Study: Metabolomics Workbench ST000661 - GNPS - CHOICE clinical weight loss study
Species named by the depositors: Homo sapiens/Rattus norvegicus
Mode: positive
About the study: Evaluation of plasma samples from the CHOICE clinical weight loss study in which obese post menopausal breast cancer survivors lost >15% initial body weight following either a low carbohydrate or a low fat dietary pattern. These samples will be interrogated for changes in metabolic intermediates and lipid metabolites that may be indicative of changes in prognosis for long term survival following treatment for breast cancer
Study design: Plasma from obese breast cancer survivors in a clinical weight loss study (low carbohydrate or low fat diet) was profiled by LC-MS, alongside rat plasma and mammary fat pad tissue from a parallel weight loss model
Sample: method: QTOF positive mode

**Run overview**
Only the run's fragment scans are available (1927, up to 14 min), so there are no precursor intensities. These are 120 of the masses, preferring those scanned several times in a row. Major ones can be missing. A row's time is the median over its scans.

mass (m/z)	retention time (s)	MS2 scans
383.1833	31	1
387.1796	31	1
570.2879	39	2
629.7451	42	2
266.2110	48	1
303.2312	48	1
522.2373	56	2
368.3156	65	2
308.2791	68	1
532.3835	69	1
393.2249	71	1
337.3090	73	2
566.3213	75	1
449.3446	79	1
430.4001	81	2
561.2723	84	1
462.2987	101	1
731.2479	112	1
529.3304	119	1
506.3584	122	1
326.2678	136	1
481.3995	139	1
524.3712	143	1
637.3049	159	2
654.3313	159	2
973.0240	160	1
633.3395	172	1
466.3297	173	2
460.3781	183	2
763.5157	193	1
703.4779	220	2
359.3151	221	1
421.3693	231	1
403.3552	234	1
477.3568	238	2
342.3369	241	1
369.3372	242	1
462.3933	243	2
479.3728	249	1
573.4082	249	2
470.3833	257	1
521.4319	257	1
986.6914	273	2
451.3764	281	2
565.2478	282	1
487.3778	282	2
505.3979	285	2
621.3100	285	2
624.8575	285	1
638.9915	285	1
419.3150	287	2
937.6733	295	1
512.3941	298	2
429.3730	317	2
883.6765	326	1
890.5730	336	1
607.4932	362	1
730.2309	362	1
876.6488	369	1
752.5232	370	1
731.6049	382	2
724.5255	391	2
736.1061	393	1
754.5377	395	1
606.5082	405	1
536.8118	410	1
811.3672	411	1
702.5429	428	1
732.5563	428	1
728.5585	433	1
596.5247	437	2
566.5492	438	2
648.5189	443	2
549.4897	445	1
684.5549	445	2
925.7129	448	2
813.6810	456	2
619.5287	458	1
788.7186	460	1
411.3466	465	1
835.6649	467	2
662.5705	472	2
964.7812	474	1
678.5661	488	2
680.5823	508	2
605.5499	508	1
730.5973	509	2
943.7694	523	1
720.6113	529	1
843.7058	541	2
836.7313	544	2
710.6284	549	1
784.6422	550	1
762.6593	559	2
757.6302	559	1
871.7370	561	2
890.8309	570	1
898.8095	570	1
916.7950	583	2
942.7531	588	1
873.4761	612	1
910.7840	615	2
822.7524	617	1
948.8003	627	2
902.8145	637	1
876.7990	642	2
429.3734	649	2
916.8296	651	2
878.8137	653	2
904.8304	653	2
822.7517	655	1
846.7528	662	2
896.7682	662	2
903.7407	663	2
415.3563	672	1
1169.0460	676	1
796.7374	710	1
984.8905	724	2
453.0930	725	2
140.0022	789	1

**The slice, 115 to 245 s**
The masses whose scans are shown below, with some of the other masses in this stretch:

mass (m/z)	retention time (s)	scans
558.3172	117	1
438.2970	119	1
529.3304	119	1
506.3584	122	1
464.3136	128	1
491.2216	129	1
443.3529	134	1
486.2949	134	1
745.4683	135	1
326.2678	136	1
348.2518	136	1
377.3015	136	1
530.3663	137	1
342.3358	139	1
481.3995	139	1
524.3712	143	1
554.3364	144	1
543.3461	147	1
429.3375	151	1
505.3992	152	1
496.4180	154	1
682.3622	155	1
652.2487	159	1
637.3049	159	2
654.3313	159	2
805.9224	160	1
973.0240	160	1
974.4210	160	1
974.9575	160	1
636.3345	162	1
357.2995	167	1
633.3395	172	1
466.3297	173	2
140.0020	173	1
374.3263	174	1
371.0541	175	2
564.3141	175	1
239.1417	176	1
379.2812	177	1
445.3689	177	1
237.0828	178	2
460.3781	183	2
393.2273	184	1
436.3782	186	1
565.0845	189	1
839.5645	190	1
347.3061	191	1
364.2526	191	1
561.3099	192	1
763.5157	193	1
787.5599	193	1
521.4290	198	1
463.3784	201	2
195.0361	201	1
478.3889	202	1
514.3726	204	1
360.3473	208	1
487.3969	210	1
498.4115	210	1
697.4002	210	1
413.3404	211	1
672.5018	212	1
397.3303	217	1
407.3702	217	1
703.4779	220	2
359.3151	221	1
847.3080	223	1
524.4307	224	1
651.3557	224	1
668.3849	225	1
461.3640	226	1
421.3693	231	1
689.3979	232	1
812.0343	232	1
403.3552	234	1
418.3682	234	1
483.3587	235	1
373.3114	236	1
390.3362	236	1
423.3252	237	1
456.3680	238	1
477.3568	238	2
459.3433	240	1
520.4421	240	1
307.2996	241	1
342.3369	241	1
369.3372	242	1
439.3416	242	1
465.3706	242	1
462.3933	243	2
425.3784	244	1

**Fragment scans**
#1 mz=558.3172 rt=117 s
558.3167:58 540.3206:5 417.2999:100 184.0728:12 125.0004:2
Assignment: The ion is C28H49NO8P+. Likely class: Glycerophospholipids.
Peak formulas, by exact mass:
  558.3167 C28H49NO8P+ precursor
  417.2999 C26H41O4+
  184.0728 C5H15NO4P+

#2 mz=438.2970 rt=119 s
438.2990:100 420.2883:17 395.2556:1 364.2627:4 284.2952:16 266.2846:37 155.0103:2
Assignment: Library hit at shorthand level: LPE O-16:1 | C21H44NO6P | [M+H]+. Class: ether lysophosphatidylethanolamine.
Peak formulas, by exact mass:
  438.2990 C21H45NO6P+ precursor
  420.2883 C21H43NO5P+
  364.2627 C18H39NO4P+
  284.2952 C18H38NO+
  266.2846 C18H36N+
  155.0103 C3H8O5P+

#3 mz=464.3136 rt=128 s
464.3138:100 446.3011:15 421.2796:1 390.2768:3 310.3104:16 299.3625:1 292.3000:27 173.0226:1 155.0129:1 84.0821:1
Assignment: [M+H]+ of LPE O-18:2, C23H46NO6P.
Peak formulas, by exact mass:
  464.3138 C23H47NO6P+ precursor
  390.2768 C20H41NO4P+
  310.3104 C20H40NO+
  292.3000 C20H38N+

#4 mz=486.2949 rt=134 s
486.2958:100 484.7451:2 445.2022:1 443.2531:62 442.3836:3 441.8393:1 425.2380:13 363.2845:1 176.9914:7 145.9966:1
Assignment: Ion formula probably C23H46NNaO6P+. Another ion of the same compound would help confirm this.
Peak formulas, by exact mass:
  486.2958 C23H46NNaO6P+ precursor
  443.2531 C21H41NaO6P+

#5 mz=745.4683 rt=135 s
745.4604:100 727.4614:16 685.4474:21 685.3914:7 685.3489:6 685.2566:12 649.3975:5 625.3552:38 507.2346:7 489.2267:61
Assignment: Losses from the precursor: H2O to 727.4614, C2H4O2 to 685.4474.

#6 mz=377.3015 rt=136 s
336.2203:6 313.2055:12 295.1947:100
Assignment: Ion formula probably C20H37N6O+. Some main peaks are unassigned, so the spectrum may be mixed.

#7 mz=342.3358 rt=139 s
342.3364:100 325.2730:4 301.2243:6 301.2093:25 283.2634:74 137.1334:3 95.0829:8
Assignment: The ion is C21H44NO2+.
Peak formulas, by exact mass:
  342.3364 C21H44NO2+ precursor
  283.2634 C18H35O2+

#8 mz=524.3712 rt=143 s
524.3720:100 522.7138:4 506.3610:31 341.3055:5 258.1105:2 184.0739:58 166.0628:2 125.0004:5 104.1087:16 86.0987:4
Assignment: [M+H]+ of LPC 18:0, C26H54NO7P; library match, given at the level the spectrum supports. (lysophosphatidylcholine).
Peak formulas, by exact mass:
  524.3720 C26H55NO7P+ precursor
  506.3610 C26H53NO6P+
  341.3055 C21H41O3+
  258.1105 C8H21NO6P+
  184.0739 C5H15NO4P+
  166.0628 C5H13NO3P+
  125.0004 C2H6O4P+

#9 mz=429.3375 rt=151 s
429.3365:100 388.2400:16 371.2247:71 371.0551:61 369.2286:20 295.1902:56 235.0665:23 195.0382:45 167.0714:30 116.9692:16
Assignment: Fragments with one fitting formula: 167.0714 C9H11O3+.

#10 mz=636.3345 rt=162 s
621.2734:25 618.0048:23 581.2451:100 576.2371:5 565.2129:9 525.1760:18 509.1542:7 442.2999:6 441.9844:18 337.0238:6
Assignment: Ion formula probably C29H46N7O9+. The call may need more than this one scan. Some main peaks are unassigned, so the spectrum may be mixed.

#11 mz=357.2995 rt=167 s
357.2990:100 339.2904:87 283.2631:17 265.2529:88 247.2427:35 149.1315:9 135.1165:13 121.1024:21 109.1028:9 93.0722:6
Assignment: Likely formula C21H40O4 ([M+H]+, ion C21H41O4+). Likely class: Glycerolipids.
Peak formulas, by exact mass:
  357.2990 C21H41O4+ precursor
  339.2904 C21H39O3+
  283.2631 C18H35O2+
  265.2529 C18H33O+
  247.2427 C18H31+
  135.1165 C10H15+

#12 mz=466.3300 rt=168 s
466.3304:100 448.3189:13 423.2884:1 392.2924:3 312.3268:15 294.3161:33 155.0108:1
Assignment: Likely formula C23H48NO6P ([M+H]+, ion C23H49NO6P+). Likely class: Glycerophospholipids.
Peak formulas, by exact mass:
  466.3304 C23H49NO6P+ precursor
  448.3189 C23H47NO5P+
  423.2884 C21H44O6P+
  392.2924 C20H43NO4P+
  312.3268 C20H42NO+
  294.3161 C20H40N+
  155.0108 C3H8O5P+

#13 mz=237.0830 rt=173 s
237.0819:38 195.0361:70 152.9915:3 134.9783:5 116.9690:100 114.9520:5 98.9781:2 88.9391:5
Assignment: Reads as inorganic or metal-containing ion.

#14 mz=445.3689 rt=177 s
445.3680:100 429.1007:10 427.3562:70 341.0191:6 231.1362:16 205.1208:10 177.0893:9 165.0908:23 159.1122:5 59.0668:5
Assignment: Ion formula probably C29H49O3+. A better scan would help confirm this.
Peak formulas, by exact mass:
  445.3680 C29H49O3+ precursor
  427.3562 C29H47O2+
  165.0908 C10H13O2+
Candidates for C29H48O3 [M+H]+, with the chance of each:
  Cc1c(C)c2c(c(C)c1O)CC(=O)C(C)(CCCC(C)CCCC(C)CCCC(C)C)O2 0.11
  CCC(=O)Oc1c(C)c(C)c2c(c1C)CCC(C)(CCC(C)(CC)CC(C)C(C)(C)C)O2 0.03
  other 0.86

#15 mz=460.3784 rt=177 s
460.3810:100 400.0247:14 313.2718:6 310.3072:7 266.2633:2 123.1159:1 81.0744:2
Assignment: Ion formula probably C29H50NO3+.

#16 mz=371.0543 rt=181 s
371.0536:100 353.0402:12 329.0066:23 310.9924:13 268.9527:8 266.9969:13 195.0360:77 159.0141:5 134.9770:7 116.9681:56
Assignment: Reads as metal adduct ion.

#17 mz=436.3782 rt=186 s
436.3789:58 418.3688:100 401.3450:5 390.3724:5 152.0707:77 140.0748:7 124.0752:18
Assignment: The ion is C27H50NO3+.
Peak formulas, by exact mass:
  436.3789 C27H50NO3+ precursor
  418.3688 C27H48NO2+
  390.3724 C26H48NO+
  152.0707 C8H10NO2+
  124.0752 C7H10NO+

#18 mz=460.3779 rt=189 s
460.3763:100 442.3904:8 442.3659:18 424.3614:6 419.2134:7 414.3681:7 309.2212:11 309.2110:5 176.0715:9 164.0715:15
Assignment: Ion formula probably C29H50NO3+. Another ion of the same compound would help confirm this.

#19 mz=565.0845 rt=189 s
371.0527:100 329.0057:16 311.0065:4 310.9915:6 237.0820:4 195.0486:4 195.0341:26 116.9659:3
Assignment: Candidate ion formulas, none certain: C19H28NaO14P2+, score 0.15.

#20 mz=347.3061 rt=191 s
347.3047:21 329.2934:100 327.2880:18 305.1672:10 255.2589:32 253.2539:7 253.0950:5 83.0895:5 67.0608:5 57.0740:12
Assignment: Ion formula probably C20H41O4+. What was isolated is the M+2 isotope of that ion.

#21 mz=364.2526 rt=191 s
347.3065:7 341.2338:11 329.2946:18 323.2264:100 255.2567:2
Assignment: Candidate ion formulas, none certain: C18H38NO4S+, score 0.13.

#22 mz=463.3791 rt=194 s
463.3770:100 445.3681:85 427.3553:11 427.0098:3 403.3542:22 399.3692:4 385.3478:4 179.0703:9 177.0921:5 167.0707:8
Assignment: Ion formula probably C29H51O4+. Another ion of the same compound would help confirm this.
Peak formulas, by exact mass:
  463.3770 C29H51O4+ precursor
  445.3681 C29H49O3+
  385.3478 C27H45O+
  179.0703 C10H11O3+
  177.0921 C11H13O2+
  167.0707 C9H11O3+

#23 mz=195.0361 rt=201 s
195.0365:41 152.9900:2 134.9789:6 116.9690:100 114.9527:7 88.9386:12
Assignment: Reads as inorganic or metal-containing ion.

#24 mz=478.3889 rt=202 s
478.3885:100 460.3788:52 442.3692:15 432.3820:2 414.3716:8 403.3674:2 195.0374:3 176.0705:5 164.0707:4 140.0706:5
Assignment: The ion is C29H52NO4+.
Peak formulas, by exact mass:
  478.3885 C29H52NO4+ precursor
  460.3788 C29H50NO3+
  442.3692 C29H48NO2+
  432.3820 C28H50NO2+
  176.0705 C10H10NO2+
  164.0707 C9H10NO2+
  140.0706 C7H10NO2+

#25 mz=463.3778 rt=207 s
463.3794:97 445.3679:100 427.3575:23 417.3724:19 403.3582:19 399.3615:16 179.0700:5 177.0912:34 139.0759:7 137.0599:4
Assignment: The ion is C29H51O4+.
Peak formulas, by exact mass:
  463.3794 C29H51O4+ precursor
  445.3679 C29H49O3+
  427.3575 C29H47O2+
  417.3724 C28H49O2+
  403.3582 C27H47O2+
  399.3615 C28H47O+
  179.0700 C10H11O3+
  177.0912 C11H13O2+
  139.0759 C8H11O2+
  137.0599 C8H9O2+

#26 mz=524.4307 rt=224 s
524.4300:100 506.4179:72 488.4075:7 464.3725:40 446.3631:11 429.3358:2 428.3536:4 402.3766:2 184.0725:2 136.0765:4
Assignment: Ion formula probably C31H58NO5+.

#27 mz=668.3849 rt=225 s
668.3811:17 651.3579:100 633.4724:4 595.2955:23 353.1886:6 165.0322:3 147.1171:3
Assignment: Candidate ion formulas, none certain: C31H58NO14+, score 0.85. The first would be C31H54O14 as [M+NH4]+. If C31H58NO14+: fragment formulas: 651.3579 C31H55O14+, 595.2955 C27H47O14+, 353.1886 C26H25O+. Losses from the precursor: NH3 to 651.3579.

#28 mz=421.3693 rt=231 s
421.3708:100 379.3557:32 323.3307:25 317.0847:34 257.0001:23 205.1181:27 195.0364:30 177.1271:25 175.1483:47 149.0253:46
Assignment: Ion formula probably C27H49O3+. A better scan would help confirm this.

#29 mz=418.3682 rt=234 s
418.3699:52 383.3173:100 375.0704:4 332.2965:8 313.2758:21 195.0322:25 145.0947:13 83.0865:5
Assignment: Ion formula probably C27H48NO2+.

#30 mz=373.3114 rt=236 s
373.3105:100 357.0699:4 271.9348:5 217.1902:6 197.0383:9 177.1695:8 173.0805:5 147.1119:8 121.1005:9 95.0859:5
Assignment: Fragments with one fitting formula: 121.1005 C9H13+, 95.0859 C7H11+.

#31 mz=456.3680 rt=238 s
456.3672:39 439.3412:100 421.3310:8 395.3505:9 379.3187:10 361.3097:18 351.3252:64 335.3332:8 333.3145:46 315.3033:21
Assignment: Likely formula C26H46O5 ([M+NH4]+, ion C26H50NO5+). Likely class: Fatty Acyls.
Peak formulas, by exact mass:
  456.3672 C26H50NO5+ precursor
  439.3412 C26H47O5+
  421.3310 C26H45O4+
  395.3505 C25H47O3+
  361.3097 C24H41O2+
  351.3252 C23H43O2+
  335.3332 C23H43O+
  333.3145 C23H41O+
Candidates for C26H46O5 [M+NH4]+, with the chance of each:
  CCCCCCCCCCCCCCCCCC=C1CC(CO)(COC(C)=O)OC1=O 0.46
  other 0.54

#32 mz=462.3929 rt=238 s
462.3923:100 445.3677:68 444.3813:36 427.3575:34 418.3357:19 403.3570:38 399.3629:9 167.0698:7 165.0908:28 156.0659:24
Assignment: The ion is C29H52NO3+.
Peak formulas, by exact mass:
  462.3923 C29H52NO3+ precursor
  445.3677 C29H49O3+
  427.3575 C29H47O2+
  403.3570 C27H47O2+
  399.3629 C28H47O+
  167.0698 C9H11O3+
  165.0908 C10H13O2+
  156.0659 C7H10NO3+

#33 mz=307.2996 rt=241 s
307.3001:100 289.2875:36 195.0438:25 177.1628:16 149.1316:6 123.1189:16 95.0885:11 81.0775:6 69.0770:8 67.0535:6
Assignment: Ion formula probably C21H39O+.

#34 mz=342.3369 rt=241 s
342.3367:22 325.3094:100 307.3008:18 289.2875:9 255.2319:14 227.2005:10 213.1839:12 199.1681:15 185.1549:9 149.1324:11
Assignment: The ion is C21H44NO2+.
Peak formulas, by exact mass:
  342.3367 C21H44NO2+ precursor
  325.3094 C21H41O2+
  307.3008 C21H39O+
  255.2319 C16H31O2+
  227.2005 C14H27O2+
  185.1549 C11H21O2+
  149.1324 C11H17+
Candidates for C21H40O2 [M+NH4]+, with the chance of each:
  10-[(1R,2S)-2-octylcyclopropyl]decanoic acid, CCCCCCCCC1CC1CCCCCCCCCC(=O)O 0.10
  other 0.90

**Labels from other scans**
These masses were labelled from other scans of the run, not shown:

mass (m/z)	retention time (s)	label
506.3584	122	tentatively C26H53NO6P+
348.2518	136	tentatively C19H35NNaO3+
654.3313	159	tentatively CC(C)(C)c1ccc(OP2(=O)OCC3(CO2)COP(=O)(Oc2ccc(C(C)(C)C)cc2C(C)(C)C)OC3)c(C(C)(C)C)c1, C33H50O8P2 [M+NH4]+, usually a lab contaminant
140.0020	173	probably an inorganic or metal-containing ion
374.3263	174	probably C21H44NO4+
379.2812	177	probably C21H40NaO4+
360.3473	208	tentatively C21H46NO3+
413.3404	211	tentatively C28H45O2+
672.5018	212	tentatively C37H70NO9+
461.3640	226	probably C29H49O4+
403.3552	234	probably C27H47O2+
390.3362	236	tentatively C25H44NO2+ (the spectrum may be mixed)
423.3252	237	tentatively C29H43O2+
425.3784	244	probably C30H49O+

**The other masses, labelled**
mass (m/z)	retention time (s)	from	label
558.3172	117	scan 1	C28H49NO8P+
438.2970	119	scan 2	putatively LPE O-16:1, C21H44NO6P [M+H]+
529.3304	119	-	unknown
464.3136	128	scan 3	LPE O-18:2, C23H46NO6P [M+H]+
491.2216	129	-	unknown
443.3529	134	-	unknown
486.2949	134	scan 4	tentatively C23H46NNaO6P+
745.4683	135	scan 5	unknown
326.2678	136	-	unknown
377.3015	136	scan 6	tentatively C20H37N6O+ (the spectrum may be mixed)
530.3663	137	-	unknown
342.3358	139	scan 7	C21H44NO2+
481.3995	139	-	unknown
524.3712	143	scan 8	putatively LPC 18:0, C26H54NO7P [M+H]+
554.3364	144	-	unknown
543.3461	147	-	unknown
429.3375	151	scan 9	unknown
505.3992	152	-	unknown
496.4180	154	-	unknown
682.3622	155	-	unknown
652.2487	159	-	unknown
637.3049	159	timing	probably [M+H]+ of the molecule that gives 654.3313 (C33H50O8P2), usually a lab contaminant
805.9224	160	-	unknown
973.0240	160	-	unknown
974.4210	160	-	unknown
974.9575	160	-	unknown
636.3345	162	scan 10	tentatively C29H46N7O9+ (the spectrum may be mixed)
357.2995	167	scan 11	probably C21H40O4 [M+H]+
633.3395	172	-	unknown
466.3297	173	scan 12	probably C23H48NO6P [M+H]+
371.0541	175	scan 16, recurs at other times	probably a metal adduct ion (perhaps background, or a peak's tail)
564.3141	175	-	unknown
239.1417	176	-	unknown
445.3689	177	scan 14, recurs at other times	tentatively C29H49O3+ (perhaps background, or a peak's tail)
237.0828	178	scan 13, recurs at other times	probably an inorganic or metal-containing ion (perhaps background, or a peak's tail)
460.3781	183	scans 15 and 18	tentatively C29H50NO3+
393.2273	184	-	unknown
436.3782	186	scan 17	C27H50NO3+
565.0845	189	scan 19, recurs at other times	unknown (perhaps background, or a peak's tail)
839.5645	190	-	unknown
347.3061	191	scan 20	perhaps an isotope peak of C20H41O4+
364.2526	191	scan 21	unknown
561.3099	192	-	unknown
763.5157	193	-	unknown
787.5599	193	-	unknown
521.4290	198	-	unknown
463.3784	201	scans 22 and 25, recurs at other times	tentatively C29H51O4+ (perhaps background, or a peak's tail)
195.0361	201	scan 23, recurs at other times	probably an inorganic or metal-containing ion (perhaps background, or a peak's tail)
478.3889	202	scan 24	C29H52NO4+
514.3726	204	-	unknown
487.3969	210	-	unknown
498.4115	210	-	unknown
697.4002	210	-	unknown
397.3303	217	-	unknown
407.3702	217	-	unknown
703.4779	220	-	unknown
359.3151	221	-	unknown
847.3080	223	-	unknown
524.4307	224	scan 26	tentatively C31H58NO5+
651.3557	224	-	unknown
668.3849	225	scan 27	unknown
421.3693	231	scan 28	tentatively C27H49O3+
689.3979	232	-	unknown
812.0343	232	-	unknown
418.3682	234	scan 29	tentatively C27H48NO2+
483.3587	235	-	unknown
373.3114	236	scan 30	unknown
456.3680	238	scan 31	probably C26H46O5 [M+NH4]+
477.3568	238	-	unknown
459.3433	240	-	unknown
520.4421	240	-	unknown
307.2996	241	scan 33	tentatively C21H39O+
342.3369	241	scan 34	C21H44NO2+
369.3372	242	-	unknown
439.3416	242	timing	probably [M+H]+ of the molecule that gives 456.3680 (C26H46O5)
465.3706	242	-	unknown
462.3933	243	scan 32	C29H52NO3+

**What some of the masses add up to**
- At 159 s, 2 masses probably come from one molecule, tentatively CC(C)(C)c1ccc(OP2(=O)OCC3(CO2)COP(=O)(Oc2ccc(C(C)(C)C)cc2C(C)(C)C)OC3)c(C(C)(C)C)c1 (C33H50O8P2), usually a lab contaminant: 654.3313 [M+NH4]+ and 637.3049 [M+H]+.
- At 238 s, 2 masses probably come from one molecule, C26H46O5: 456.3680 [M+NH4]+ and 439.3416 [M+H]+.